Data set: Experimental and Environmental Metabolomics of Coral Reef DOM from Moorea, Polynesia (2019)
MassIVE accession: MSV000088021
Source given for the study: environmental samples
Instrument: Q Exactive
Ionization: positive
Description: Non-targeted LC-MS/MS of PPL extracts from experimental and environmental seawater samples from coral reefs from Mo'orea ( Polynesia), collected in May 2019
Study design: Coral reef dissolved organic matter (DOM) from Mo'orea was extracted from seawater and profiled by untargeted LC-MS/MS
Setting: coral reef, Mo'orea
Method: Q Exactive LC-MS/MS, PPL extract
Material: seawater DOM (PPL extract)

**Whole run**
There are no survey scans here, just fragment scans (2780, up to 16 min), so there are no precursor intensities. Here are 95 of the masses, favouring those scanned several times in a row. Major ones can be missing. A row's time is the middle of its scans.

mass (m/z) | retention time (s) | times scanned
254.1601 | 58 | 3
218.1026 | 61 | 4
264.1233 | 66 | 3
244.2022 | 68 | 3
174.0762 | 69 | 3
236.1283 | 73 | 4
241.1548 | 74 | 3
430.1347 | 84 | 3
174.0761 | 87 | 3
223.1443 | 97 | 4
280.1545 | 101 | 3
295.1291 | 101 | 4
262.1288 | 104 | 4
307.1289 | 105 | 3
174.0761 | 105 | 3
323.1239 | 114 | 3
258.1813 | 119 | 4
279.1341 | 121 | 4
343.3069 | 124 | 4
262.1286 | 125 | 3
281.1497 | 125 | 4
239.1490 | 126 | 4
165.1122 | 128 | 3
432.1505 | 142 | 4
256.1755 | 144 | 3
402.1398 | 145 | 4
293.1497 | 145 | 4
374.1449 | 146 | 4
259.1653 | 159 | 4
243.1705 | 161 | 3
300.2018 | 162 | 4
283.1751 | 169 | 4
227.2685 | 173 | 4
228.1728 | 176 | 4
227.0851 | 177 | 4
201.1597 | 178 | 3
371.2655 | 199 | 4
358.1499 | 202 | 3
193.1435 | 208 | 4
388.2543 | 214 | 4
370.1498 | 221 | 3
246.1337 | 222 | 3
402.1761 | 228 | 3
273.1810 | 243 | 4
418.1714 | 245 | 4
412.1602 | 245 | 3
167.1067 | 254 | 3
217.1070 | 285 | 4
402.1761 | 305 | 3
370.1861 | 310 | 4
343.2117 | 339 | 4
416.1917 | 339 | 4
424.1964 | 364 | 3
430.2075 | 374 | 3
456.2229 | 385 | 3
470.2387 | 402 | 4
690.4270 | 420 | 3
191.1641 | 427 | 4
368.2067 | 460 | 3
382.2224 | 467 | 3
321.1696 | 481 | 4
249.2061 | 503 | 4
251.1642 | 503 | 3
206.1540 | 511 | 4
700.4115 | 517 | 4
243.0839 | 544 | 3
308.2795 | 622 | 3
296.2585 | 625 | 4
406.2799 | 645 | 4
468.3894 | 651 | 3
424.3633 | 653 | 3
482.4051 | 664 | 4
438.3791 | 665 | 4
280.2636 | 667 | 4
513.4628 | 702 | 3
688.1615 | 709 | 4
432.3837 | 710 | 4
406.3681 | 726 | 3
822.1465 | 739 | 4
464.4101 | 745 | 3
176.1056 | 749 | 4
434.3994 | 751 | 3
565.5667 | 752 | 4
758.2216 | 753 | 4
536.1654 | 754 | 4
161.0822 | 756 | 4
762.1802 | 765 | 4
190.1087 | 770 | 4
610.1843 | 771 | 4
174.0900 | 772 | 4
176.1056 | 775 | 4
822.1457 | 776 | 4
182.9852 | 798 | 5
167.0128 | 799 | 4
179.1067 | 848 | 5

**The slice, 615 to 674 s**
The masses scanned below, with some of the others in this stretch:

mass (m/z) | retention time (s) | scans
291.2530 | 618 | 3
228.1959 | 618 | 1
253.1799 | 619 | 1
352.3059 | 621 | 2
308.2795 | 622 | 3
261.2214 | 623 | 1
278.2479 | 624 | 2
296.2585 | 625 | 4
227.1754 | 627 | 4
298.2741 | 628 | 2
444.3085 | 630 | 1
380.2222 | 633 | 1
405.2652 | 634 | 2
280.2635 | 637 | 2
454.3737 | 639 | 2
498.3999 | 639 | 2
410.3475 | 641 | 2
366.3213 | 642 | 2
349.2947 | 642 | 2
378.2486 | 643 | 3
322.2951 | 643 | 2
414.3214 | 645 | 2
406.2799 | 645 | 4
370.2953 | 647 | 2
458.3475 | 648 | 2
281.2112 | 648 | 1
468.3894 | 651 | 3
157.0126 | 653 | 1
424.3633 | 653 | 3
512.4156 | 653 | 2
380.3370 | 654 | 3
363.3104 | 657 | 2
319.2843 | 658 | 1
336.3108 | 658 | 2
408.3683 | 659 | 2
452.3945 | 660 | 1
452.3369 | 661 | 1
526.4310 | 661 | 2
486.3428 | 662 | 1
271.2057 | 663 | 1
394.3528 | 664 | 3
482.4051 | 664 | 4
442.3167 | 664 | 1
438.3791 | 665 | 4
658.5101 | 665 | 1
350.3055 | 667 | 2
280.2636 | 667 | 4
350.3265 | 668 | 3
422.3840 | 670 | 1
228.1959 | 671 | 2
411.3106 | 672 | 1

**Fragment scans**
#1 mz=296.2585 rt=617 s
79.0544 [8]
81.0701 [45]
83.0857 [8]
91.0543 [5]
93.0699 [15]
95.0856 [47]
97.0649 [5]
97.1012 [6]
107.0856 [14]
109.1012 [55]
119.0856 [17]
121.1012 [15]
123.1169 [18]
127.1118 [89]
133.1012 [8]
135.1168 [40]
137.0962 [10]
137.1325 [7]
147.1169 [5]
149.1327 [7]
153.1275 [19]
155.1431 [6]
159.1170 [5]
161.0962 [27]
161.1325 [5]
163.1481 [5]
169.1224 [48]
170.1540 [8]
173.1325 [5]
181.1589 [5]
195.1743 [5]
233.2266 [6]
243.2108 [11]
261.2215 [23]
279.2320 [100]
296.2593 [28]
Composition C18H34NO2+; not identified further.
Peak assignments:
79.0544: C6H7+
81.0701: C6H9+
83.0857: C6H11+
91.0543: C7H7+
93.0699: C7H9+
95.0856: C7H11+
97.0649: C6H9O+
97.1012: C7H13+
107.0856: C8H11+
109.1012: C8H13+
119.0856: C9H11+
121.1012: C9H13+
123.1169: C9H15+
127.1118: C8H15O+
133.1012: C10H13+
135.1168: C10H15+
137.0962: C9H13O+
137.1325: C10H17+
147.1169: C11H15+
149.1327: C11H17+
153.1275: C10H17O+
155.1431: C10H19O+
159.1170: C12H15+
161.0962: C11H13O+
161.1325: C12H17+
163.1481: C12H19+
169.1224: C10H17O2+
170.1540: C10H20NO+
181.1589: C12H21O+
195.1743: C13H23O+
233.2266: C17H29+ (loss of CH5NO2)
243.2108: C18H27+ (loss of 2 H2O + NH3)
261.2215: C18H29O+ (loss of H2O + NH3)
279.2320: C18H31O2+ (loss of NH3)
296.2593: precursor

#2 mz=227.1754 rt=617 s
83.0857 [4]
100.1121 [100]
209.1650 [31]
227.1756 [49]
Composition C12H23N2O2+; not identified further.
Peak assignments:
100.1121: C6H14N+
209.1650: C12H21N2O+ (loss of H2O)
227.1756: precursor

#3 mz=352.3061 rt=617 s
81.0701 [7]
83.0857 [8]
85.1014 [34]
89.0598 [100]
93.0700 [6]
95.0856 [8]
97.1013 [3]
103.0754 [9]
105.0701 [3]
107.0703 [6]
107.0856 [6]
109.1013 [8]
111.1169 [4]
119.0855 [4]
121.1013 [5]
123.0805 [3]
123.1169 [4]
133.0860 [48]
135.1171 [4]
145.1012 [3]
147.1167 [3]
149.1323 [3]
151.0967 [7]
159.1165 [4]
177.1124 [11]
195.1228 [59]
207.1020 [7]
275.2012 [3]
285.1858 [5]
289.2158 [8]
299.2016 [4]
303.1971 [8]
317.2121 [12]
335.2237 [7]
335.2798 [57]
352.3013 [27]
Ion C18H42NO5+, likely [M+NH4]+ of C18H38O5; structure open. Class: Organooxygen compounds.
Peak assignments:
81.0701: C6H9+
83.0857: C6H11+
85.1014: C6H13+
93.0700: C7H9+
95.0856: C7H11+
103.0754: C5H11O2+
107.0703: C4H11O3+
107.0856: C8H11+
109.1013: C8H13+
121.1013: C9H13+
123.1169: C9H15+
151.0967: C6H15O4+
195.1228: C8H19O5+
335.2798: C18H39O5+ (loss of NH3)
Candidates for C18H38O5 [M+NH4]+, with the chance of each:
2-[2-[2-(2-decoxyethoxy)ethoxy]ethoxy]ethanol, CCCCCCCCCCOCCOCCOCCOCCO (0.37)
2-[2-[2-[2-(8-methylnonoxy)ethoxy]ethoxy]ethoxy]ethanol, CC(C)CCCCCCCOCCOCCOCCOCCO (0.05)
other (0.58)

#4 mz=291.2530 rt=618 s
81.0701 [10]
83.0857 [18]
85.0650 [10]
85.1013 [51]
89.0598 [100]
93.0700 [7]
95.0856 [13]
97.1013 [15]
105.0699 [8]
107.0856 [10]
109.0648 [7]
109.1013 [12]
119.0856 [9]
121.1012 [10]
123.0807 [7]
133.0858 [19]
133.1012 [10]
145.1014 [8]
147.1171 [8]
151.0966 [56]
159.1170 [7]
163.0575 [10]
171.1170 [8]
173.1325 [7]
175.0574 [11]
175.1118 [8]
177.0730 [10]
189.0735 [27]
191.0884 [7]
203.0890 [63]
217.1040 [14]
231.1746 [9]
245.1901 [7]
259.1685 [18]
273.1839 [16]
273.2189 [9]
Ion C16H35O4+, likely [M+H]+ of C16H34O4; structure open. Class: Organooxygen compounds.
Peak assignments:
81.0701: C6H9+
83.0857: C6H11+
85.0650: C5H9O+
85.1013: C6H13+
93.0700: C7H9+
95.0856: C7H11+
97.1013: C7H13+
105.0699: C8H9+
107.0856: C8H11+
109.0648: C7H9O+
109.1013: C8H13+
119.0856: C9H11+
121.1012: C9H13+
123.0807: C8H11O+
133.1012: C10H13+
147.1171: C11H15+
151.0966: C6H15O4+
Candidates for C16H34O4 [M+H]+, with the chance of each:
2-[2-(2-decoxyethoxy)ethoxy]ethanol, CCCCCCCCCCOCCOCCOCCO (0.54)
2-[2-[2-(8-methylnonoxy)ethoxy]ethoxy]ethanol, CC(C)CCCCCCCOCCOCCOCCO (0.07)
2-[2-[2-(3-methylnonoxy)ethoxy]ethoxy]ethanol, CCCCCCC(C)CCOCCOCCOCCO (0.03)
2-[2-[2-(7-methylnonoxy)ethoxy]ethoxy]ethanol, CCC(C)CCCCCCOCCOCCOCCO (0.03)
other (0.33)

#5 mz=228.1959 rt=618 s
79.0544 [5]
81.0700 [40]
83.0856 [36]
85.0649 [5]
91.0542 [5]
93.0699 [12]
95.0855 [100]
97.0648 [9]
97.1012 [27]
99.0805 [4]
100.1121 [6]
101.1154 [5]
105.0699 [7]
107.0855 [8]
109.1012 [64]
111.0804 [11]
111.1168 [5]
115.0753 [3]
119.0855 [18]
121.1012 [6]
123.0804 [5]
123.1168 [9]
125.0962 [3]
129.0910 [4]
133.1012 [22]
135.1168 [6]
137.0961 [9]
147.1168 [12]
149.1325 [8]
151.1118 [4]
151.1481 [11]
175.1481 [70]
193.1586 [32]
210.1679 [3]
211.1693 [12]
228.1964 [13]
Composition C13H26NO2+; not identified further. Class: Fatty Acyls.
Peak assignments:
79.0544: C6H7+
81.0700: C6H9+
83.0856: C6H11+
85.0649: C5H9O+
91.0542: C7H7+
93.0699: C7H9+
95.0855: C7H11+
97.0648: C6H9O+
97.1012: C7H13+
100.1121: C6H14N+
105.0699: C8H9+
107.0855: C8H11+
109.1012: C8H13+
111.0804: C7H11O+
111.1168: C8H15+
119.0855: C9H11+
121.1012: C9H13+
123.0804: C8H11O+
123.1168: C9H15+
133.1012: C10H13+
135.1168: C10H15+
147.1168: C11H15+
149.1325: C11H17+
151.1118: C10H15O+
151.1481: C11H19+ (loss of C2H7NO2)
175.1481: C13H19+ (loss of 2 H2O + NH3)
193.1586: C13H21O+ (loss of H2O + NH3)
211.1693: C13H23O2+ (loss of NH3)
228.1964: precursor

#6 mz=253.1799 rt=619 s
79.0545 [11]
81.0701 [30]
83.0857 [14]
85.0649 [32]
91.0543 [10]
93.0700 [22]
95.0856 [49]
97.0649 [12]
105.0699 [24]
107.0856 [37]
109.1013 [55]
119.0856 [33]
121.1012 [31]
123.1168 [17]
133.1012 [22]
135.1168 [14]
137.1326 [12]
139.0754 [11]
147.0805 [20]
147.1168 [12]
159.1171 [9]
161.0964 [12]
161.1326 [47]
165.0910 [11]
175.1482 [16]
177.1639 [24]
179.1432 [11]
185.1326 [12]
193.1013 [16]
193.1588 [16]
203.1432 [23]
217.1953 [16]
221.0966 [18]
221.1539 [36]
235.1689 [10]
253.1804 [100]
Composition C15H25O3+; not identified further.
Peak assignments:
79.0545: C6H7+
81.0701: C6H9+
83.0857: C6H11+
85.0649: C5H9O+
91.0543: C7H7+
93.0700: C7H9+
95.0856: C7H11+
97.0649: C6H9O+
105.0699: C8H9+
107.0856: C8H11+
109.1013: C8H13+
119.0856: C9H11+
121.1012: C9H13+
123.1168: C9H15+
133.1012: C10H13+
135.1168: C10H15+
137.1326: C10H17+
139.0754: C8H11O2+
147.1168: C11H15+
159.1171: C12H15+
161.1326: C12H17+ (loss of C3H8O3)
165.0910: C10H13O2+ (loss of C5H12O)
175.1482: C13H19+ (loss of C2H6O3)
177.1639: C13H21+ (loss of C2H4O3)
179.1432: C12H19O+ (loss of C3H6O2)
185.1326: C14H17+
193.1588: C13H21O+ (loss of C2H4O2)
203.1432: C14H19O+
221.1539: C14H21O2+ (loss of CH4O)
235.1689: C15H23O2+ (loss of H2O)
253.1804: precursor

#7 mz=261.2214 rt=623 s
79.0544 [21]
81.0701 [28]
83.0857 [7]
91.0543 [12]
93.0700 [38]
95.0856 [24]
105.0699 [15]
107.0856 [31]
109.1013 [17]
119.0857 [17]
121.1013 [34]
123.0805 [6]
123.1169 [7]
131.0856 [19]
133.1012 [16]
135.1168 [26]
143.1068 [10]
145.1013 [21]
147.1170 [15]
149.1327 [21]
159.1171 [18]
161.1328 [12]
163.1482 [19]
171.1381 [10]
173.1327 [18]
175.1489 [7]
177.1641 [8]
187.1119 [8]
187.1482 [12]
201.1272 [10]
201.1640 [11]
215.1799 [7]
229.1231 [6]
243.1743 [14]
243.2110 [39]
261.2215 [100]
Composition C18H29O+; not identified further. Class: Fatty Acyls.
Peak assignments:
79.0544: C6H7+
81.0701: C6H9+
83.0857: C6H11+
91.0543: C7H7+
93.0700: C7H9+
95.0856: C7H11+
105.0699: C8H9+
107.0856: C8H11+
109.1013: C8H13+
119.0857: C9H11+
121.1013: C9H13+
123.0805: C8H11O+
123.1169: C9H15+
131.0856: C10H11+
133.1012: C10H13+
135.1168: C10H15+
145.1013: C11H13+
147.1170: C11H15+
149.1327: C11H17+
159.1171: C12H15+
161.1328: C12H17+
163.1482: C12H19+ (loss of C6H10O)
173.1327: C13H17+ (loss of C5H12O)
175.1489: C13H19+ (loss of C5H10O)
177.1641: C13H21+ (loss of C5H8O)
187.1482: C14H19+ (loss of C4H10O)
201.1640: C15H21+ (loss of C3H8O)
215.1799: C16H23+ (loss of C2H6O)
243.2110: C18H27+ (loss of H2O)
261.2215: precursor

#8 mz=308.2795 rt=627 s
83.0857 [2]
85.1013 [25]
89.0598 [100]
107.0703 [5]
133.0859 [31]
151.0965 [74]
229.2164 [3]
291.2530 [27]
Comes out with scan 4, and the two masses fit one molecule, C16H34O4, as [M+H]+ there and [M+NH4]+ here. Tentatively 2-[2-(2-decoxyethoxy)ethoxy]ethanol, CCCCCCCCCCOCCOCCOCCO or a related isomer (C16H34O4, [M+NH4]+). Class: Organooxygen compounds.
Peak assignments:
85.1013: C6H13+
107.0703: C4H11O3+
151.0965: C6H15O4+
291.2530: C16H35O4+ (loss of NH3)

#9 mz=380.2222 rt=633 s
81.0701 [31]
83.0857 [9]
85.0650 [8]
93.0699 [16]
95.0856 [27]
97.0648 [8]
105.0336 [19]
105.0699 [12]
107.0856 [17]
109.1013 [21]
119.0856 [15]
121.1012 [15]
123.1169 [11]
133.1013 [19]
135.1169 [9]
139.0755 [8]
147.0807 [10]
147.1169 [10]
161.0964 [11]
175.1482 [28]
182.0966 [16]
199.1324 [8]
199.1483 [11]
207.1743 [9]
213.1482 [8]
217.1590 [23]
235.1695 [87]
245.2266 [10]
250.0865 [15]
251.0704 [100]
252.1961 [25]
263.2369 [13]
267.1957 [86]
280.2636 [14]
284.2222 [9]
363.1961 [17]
Composition C24H30NO3+; not identified further.
Peak assignments:
81.0701: C6H9+
83.0857: C6H11+
85.0650: C5H9O+
93.0699: C7H9+
95.0856: C7H11+
97.0648: C6H9O+
105.0336: C7H5O+
105.0699: C8H9+
107.0856: C8H11+
109.1013: C8H13+
119.0856: C9H11+
121.1012: C9H13+
123.1169: C9H15+
133.1013: C10H13+
135.1169: C10H15+
139.0755: C8H11O2+
147.0807: C10H11O+
147.1169: C11H15+
161.0964: C11H13O+
175.1482: C13H19+
182.0966: C13H12N+
199.1324: C11H19O3+
199.1483: C15H19+
207.1743: C14H23O+
213.1482: C12H21O3+
217.1590: C15H21O+
235.1695: C15H23O2+
250.0865: C16H12NO2+
251.0704: C16H11O3+
363.1961: C24H27O3+ (loss of NH3)

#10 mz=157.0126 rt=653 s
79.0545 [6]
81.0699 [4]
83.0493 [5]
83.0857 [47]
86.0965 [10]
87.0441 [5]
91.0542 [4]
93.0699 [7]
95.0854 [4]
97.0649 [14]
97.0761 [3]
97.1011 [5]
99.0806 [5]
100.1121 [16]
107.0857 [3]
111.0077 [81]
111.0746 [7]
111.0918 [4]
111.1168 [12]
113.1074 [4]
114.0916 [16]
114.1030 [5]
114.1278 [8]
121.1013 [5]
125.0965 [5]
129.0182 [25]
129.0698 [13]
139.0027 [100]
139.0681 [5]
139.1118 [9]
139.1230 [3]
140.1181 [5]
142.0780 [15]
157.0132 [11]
Composition C6H5O5+; not identified further. May be an in-source fragment.
Peak assignments:
111.0077: C5H3O3+ (loss of CH2O2)
129.0182: C5H5O4+ (loss of CO)
157.0132: precursor

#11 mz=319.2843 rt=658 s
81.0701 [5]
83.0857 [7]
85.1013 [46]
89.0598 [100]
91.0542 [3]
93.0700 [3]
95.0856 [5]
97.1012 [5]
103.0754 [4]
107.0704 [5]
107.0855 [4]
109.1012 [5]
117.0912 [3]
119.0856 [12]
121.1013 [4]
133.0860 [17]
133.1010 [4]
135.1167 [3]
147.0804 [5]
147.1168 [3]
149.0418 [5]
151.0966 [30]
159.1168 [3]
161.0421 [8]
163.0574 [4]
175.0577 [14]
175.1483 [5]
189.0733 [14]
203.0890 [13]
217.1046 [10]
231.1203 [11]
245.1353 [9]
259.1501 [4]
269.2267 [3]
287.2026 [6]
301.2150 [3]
[M+H]+ of C18H38O4; probably Triethylene Glycol Monododecyl Ether, CCCCCCCCCCCCOCCOCCOCCO or a near isomer. Class: Organooxygen compounds.
Peak assignments:
81.0701: C6H9+
83.0857: C6H11+
85.1013: C6H13+
95.0856: C7H11+
97.1012: C7H13+
107.0704: C4H11O3+
109.1012: C8H13+
119.0856: C9H11+
121.1013: C9H13+
151.0966: C6H15O4+
175.1483: C13H19+

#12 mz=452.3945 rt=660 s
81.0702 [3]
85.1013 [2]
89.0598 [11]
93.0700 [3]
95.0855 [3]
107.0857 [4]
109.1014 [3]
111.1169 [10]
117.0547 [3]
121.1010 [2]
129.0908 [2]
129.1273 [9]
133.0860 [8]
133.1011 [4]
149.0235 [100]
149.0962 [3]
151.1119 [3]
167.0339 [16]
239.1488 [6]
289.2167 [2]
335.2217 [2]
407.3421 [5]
Ion C24H54NO6+, likely [M+NH4]+ of C24H50O6; structure open.

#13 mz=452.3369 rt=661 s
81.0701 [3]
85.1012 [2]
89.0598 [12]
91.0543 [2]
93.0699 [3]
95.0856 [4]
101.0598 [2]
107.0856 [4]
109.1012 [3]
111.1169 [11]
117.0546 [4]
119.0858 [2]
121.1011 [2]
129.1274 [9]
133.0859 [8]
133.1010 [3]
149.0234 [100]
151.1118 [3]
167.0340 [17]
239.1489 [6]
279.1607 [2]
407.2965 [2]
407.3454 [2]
Tentative composition C26H46NO5+.
Peak assignments:
111.1169: C8H15+
117.0546: C5H9O3+
129.1274: C8H17O+
149.0234: C8H5O3+
167.0340: C8H7O4+

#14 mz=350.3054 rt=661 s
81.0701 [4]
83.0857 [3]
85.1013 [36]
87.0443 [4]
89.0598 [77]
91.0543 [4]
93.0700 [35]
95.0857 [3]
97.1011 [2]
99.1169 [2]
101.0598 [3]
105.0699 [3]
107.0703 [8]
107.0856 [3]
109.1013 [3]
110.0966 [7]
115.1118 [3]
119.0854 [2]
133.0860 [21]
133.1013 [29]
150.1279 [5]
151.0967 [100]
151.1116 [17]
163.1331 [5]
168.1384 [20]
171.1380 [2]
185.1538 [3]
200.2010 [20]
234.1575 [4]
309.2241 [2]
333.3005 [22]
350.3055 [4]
Tentative composition C22H40NO2+. The call may need more than this one scan.
Peak assignments:
85.1013: C6H13+
93.0700: C7H9+
110.0966: C7H12N+
133.1013: C10H13+
150.1279: C10H16N+
151.1116: C10H15O+
168.1384: C10H18NO+
200.2010: C12H26NO+
350.3055: precursor

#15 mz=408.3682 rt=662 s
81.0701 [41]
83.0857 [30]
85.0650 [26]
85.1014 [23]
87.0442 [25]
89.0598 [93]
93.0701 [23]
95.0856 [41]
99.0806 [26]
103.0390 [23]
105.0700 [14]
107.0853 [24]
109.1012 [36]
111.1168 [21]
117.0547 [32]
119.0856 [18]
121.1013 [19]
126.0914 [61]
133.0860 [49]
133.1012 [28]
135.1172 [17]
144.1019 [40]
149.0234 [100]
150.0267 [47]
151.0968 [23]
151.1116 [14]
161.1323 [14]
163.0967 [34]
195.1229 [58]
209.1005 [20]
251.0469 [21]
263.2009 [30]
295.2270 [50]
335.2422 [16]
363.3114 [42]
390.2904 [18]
Tentative composition C22H50NO5+.
Peak assignments:
81.0701: C6H9+
83.0857: C6H11+
85.0650: C5H9O+
85.1014: C6H13+
87.0442: C4H7O2+
93.0701: C7H9+
95.0856: C7H11+
99.0806: C6H11O+
103.0390: C4H7O3+
105.0700: C8H9+
107.0853: C8H11+
109.1012: C8H13+
111.1168: C8H15+
117.0547: C5H9O3+
119.0856: C9H11+
121.1013: C9H13+
133.1012: C10H13+
135.1172: C10H15+
151.0968: C6H15O4+
151.1116: C10H15O+
161.1323: C12H17+
163.0967: C7H15O4+
195.1229: C8H19O5+
363.3114: C20H43O5+ (loss of C2H7N)

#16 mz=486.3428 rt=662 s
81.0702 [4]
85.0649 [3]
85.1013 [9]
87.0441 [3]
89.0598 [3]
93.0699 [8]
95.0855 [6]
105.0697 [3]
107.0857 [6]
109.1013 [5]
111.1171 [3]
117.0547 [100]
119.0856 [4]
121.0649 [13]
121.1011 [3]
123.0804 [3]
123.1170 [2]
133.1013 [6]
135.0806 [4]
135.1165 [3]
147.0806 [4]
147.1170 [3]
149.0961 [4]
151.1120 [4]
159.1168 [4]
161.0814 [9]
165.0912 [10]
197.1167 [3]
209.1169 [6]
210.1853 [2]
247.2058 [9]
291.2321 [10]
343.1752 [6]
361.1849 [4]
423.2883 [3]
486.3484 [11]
Tentatively CCCCCCCCCc1ccc(OCCOCCOCCOCCOCC(=O)OC)cc1 or a related isomer (C26H44O7, [M+NH4]+).
Peak assignments:
85.1013: C6H13+
93.0699: C7H9+
95.0855: C7H11+
107.0857: C8H11+
109.1013: C8H13+
117.0547: C5H9O3+
121.0649: C8H9O+
133.1013: C10H13+
135.0806: C9H11O+
161.0814: C7H13O4+
165.0912: C10H13O2+
209.1169: C12H17O3+
247.2058: C17H27O+
291.2321: C19H31O2+
343.1752: C17H27O7+
486.3484: precursor

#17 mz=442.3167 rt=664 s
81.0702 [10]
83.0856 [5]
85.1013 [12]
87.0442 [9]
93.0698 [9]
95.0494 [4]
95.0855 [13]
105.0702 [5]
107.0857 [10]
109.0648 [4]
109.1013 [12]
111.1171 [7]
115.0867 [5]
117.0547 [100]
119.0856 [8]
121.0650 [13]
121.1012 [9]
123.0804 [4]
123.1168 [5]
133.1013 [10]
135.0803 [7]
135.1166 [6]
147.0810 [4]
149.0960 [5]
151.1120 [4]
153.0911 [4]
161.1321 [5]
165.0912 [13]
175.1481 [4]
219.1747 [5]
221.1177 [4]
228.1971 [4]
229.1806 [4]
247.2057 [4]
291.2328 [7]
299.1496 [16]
Tentatively CCCCCCCCCc1ccc(OCCOCCOCCOCC(=O)OC)cc1 or a related isomer (C24H40O6, [M+NH4]+).
Peak assignments:
81.0702: C6H9+
83.0856: C6H11+
85.1013: C6H13+
87.0442: C4H7O2+
93.0698: C7H9+
95.0855: C7H11+
105.0702: C8H9+
107.0857: C8H11+
109.0648: C7H9O+
109.1013: C8H13+
111.1171: C8H15+
117.0547: C5H9O3+
119.0856: C9H11+
121.0650: C8H9O+
121.1012: C9H13+
123.0804: C8H11O+
123.1168: C9H15+
133.1013: C10H13+
135.0803: C9H11O+
135.1166: C10H15+
147.0810: C10H11O+
149.0960: C10H13O+
151.1120: C10H15O+
161.1321: C12H17+
165.0912: C10H13O2+
175.1481: C13H19+
219.1747: C15H23O+
221.1177: C13H17O3+
291.2328: C19H31O2+
299.1496: C15H23O6+
Candidates for C24H40O6 [M+NH4]+, with the chance of each:
CCCCCCCCCc1ccc(OCCOCCOCCOCC(=O)OC)cc1 (0.17)
other (0.83)

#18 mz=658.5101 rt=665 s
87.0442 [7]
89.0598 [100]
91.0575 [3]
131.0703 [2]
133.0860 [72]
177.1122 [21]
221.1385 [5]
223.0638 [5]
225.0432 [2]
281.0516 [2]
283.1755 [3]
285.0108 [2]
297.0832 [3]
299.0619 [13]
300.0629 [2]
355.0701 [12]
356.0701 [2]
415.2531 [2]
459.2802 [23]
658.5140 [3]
Ion C33H72NO11+, likely [M+NH4]+ of C33H68O11; structure open. Class: Organooxygen compounds.
Peak assignments:
87.0442: C4H7O2+
89.0598: C4H9O2+
133.0860: C6H13O3+
177.1122: C8H17O4+
221.1385: C10H21O5+
459.2802: C20H43O11+
658.5140: precursor
Candidates for C33H68O11 [M+NH4]+, with the chance of each:
C13-Alcohol-10-ethoxylate, CCCCCCCCCCCCCOCCOCCOCCOCCOCCOCCOCCOCCOCCOCCO (0.23)
CCCCCCCCCCCC(C)OCCOCCOCCOCCOCCOCCOCCOCCOCCOCCO (0.20)
CC(C)CCCCCCCCCCOCCOCCOCCOCCOCCOCCOCCOCCOCCOCCO (0.05)
other (0.52)

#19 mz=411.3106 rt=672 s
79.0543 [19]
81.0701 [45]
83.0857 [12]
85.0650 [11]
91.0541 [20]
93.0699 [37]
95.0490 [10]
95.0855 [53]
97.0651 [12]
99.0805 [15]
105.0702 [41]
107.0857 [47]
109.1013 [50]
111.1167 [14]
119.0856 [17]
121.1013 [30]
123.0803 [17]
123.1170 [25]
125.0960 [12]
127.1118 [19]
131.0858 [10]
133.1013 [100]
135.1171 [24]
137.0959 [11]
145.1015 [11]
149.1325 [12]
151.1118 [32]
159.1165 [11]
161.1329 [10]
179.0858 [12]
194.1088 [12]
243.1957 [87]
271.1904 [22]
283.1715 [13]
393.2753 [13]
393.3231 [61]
Tentative composition C24H43O5+.
Peak assignments:
79.0543: C6H7+
81.0701: C6H9+
83.0857: C6H11+
85.0650: C5H9O+
91.0541: C7H7+
93.0699: C7H9+
95.0490: C6H7O+
95.0855: C7H11+
97.0651: C6H9O+
99.0805: C6H11O+
105.0702: C8H9+
107.0857: C8H11+
109.1013: C8H13+
111.1167: C8H15+
119.0856: C9H11+
121.1013: C9H13+
123.0803: C8H11O+
123.1170: C9H15+
125.0960: C8H13O+
127.1118: C8H15O+
131.0858: C10H11+
133.1013: C10H13+
135.1171: C10H15+
137.0959: C9H13O+
145.1015: C11H13+
149.1325: C11H17+
151.1118: C10H15O+
159.1165: C12H15+
161.1329: C12H17+
179.0858: C14H11+
194.1088: C15H14+•
243.1957: C14H27O3+
271.1904: C15H27O4+

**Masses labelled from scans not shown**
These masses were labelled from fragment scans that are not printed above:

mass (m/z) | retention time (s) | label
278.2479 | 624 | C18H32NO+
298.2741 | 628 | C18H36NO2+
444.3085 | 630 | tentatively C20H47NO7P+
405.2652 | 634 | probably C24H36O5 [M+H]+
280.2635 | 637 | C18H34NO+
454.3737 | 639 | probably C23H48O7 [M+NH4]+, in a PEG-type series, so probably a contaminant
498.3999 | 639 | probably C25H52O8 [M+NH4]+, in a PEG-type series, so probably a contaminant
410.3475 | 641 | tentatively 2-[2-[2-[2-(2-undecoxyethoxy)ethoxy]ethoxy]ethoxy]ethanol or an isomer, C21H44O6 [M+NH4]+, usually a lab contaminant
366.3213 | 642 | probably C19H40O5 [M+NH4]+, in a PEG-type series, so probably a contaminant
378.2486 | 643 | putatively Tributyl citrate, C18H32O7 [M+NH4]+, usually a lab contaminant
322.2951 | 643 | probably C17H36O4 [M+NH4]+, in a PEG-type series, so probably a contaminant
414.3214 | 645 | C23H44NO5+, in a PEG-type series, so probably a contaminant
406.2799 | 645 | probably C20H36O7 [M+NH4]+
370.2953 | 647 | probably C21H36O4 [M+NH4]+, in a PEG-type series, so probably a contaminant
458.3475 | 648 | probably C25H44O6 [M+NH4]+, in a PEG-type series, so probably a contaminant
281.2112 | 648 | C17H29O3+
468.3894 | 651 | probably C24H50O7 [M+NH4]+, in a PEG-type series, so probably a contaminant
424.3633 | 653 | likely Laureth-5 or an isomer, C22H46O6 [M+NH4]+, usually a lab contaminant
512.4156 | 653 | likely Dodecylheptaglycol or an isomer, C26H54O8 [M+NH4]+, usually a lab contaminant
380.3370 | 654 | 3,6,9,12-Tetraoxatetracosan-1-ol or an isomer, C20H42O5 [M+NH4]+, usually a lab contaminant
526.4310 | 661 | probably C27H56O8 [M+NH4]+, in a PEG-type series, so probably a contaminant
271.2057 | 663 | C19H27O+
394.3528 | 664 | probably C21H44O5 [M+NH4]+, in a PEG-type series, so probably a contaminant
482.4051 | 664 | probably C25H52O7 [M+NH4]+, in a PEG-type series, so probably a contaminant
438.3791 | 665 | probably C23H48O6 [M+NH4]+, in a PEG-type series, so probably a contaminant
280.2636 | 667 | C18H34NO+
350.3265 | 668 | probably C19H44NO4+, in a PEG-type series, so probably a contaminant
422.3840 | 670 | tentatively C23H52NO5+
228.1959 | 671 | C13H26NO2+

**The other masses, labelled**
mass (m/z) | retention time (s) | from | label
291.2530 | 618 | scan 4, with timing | probably [M+H]+ of the molecule that gives 308.2795 (tentatively 2-[2-(2-decoxyethoxy)ethoxy]ethanol or an isomer), usually a lab contaminant
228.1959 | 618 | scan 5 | C13H26NO2+
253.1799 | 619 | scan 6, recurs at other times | C15H25O3+ (perhaps background, or a peak's tail)
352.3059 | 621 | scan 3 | probably C18H38O5 [M+NH4]+, in a PEG-type series, so probably a contaminant
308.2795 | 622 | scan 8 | tentatively 2-[2-(2-decoxyethoxy)ethoxy]ethanol or an isomer, C16H34O4 [M+NH4]+, usually a lab contaminant
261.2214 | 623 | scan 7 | C18H29O+
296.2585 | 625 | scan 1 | C18H34NO2+
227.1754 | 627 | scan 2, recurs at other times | C12H23N2O2+ (perhaps background, or a peak's tail)
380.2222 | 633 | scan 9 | C24H30NO3+
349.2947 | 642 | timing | probably [M+H]+ of the molecule that gives 366.3213 (C19H40O5), in a PEG-type series, so probably a contaminant
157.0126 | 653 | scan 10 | probably C6H5O5+
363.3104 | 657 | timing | probably [M+H]+ of the molecule that gives 380.3370 (3,6,9,12-Tetraoxatetracosan-1-ol or an isomer), usually a lab contaminant
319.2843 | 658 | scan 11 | likely Triethylene Glycol Monododecyl Ether or an isomer, C18H38O4 [M+H]+, usually a lab contaminant
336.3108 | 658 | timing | probably [M+NH4]+ of the molecule that gives 319.2843 (likely Triethylene Glycol Monododecyl Ether or an isomer), usually a lab contaminant
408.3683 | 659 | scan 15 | tentatively C22H50NO5+, in a PEG-type series, so probably a contaminant
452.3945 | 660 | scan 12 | probably C24H50O6 [M+NH4]+, in a PEG-type series, so probably a contaminant
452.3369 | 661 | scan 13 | tentatively C26H46NO5+
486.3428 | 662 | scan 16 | tentatively CCCCCCCCCc1ccc(OCCOCCOCCOCCOCC(=O)OC)cc1 or an isomer, C26H44O7 [M+NH4]+, usually a lab contaminant
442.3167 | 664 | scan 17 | tentatively CCCCCCCCCc1ccc(OCCOCCOCCOCC(=O)OC)cc1 or an isomer, C24H40O6 [M+NH4]+, usually a lab contaminant
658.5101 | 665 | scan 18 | probably C33H68O11 [M+NH4]+
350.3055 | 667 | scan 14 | tentatively C22H40NO2+
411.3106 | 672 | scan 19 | tentatively C24H43O5+

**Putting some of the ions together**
- At 622 s, 2 masses probably come from one molecule, tentatively 2-[2-(2-decoxyethoxy)ethoxy]ethanol or an isomer (C16H34O4), usually a lab contaminant: 308.2795 [M+NH4]+ and 291.2530 [M+H]+.
- At 642 s, 2 masses probably come from one molecule, C19H40O5, in a PEG-type series, so probably a contaminant: 366.3213 [M+NH4]+ and 349.2947 [M+H]+.
- At 654 s, 2 masses probably come from one molecule, 3,6,9,12-Tetraoxatetracosan-1-ol or an isomer (C20H42O5), usually a lab contaminant: 380.3370 [M+NH4]+ and 363.3104 [M+H]+.
- At 658 s, 2 masses probably come from one molecule, likely Triethylene Glycol Monododecyl Ether or an isomer (C18H38O4), usually a lab contaminant: 319.2843 [M+H]+ and 336.3108 [M+NH4]+.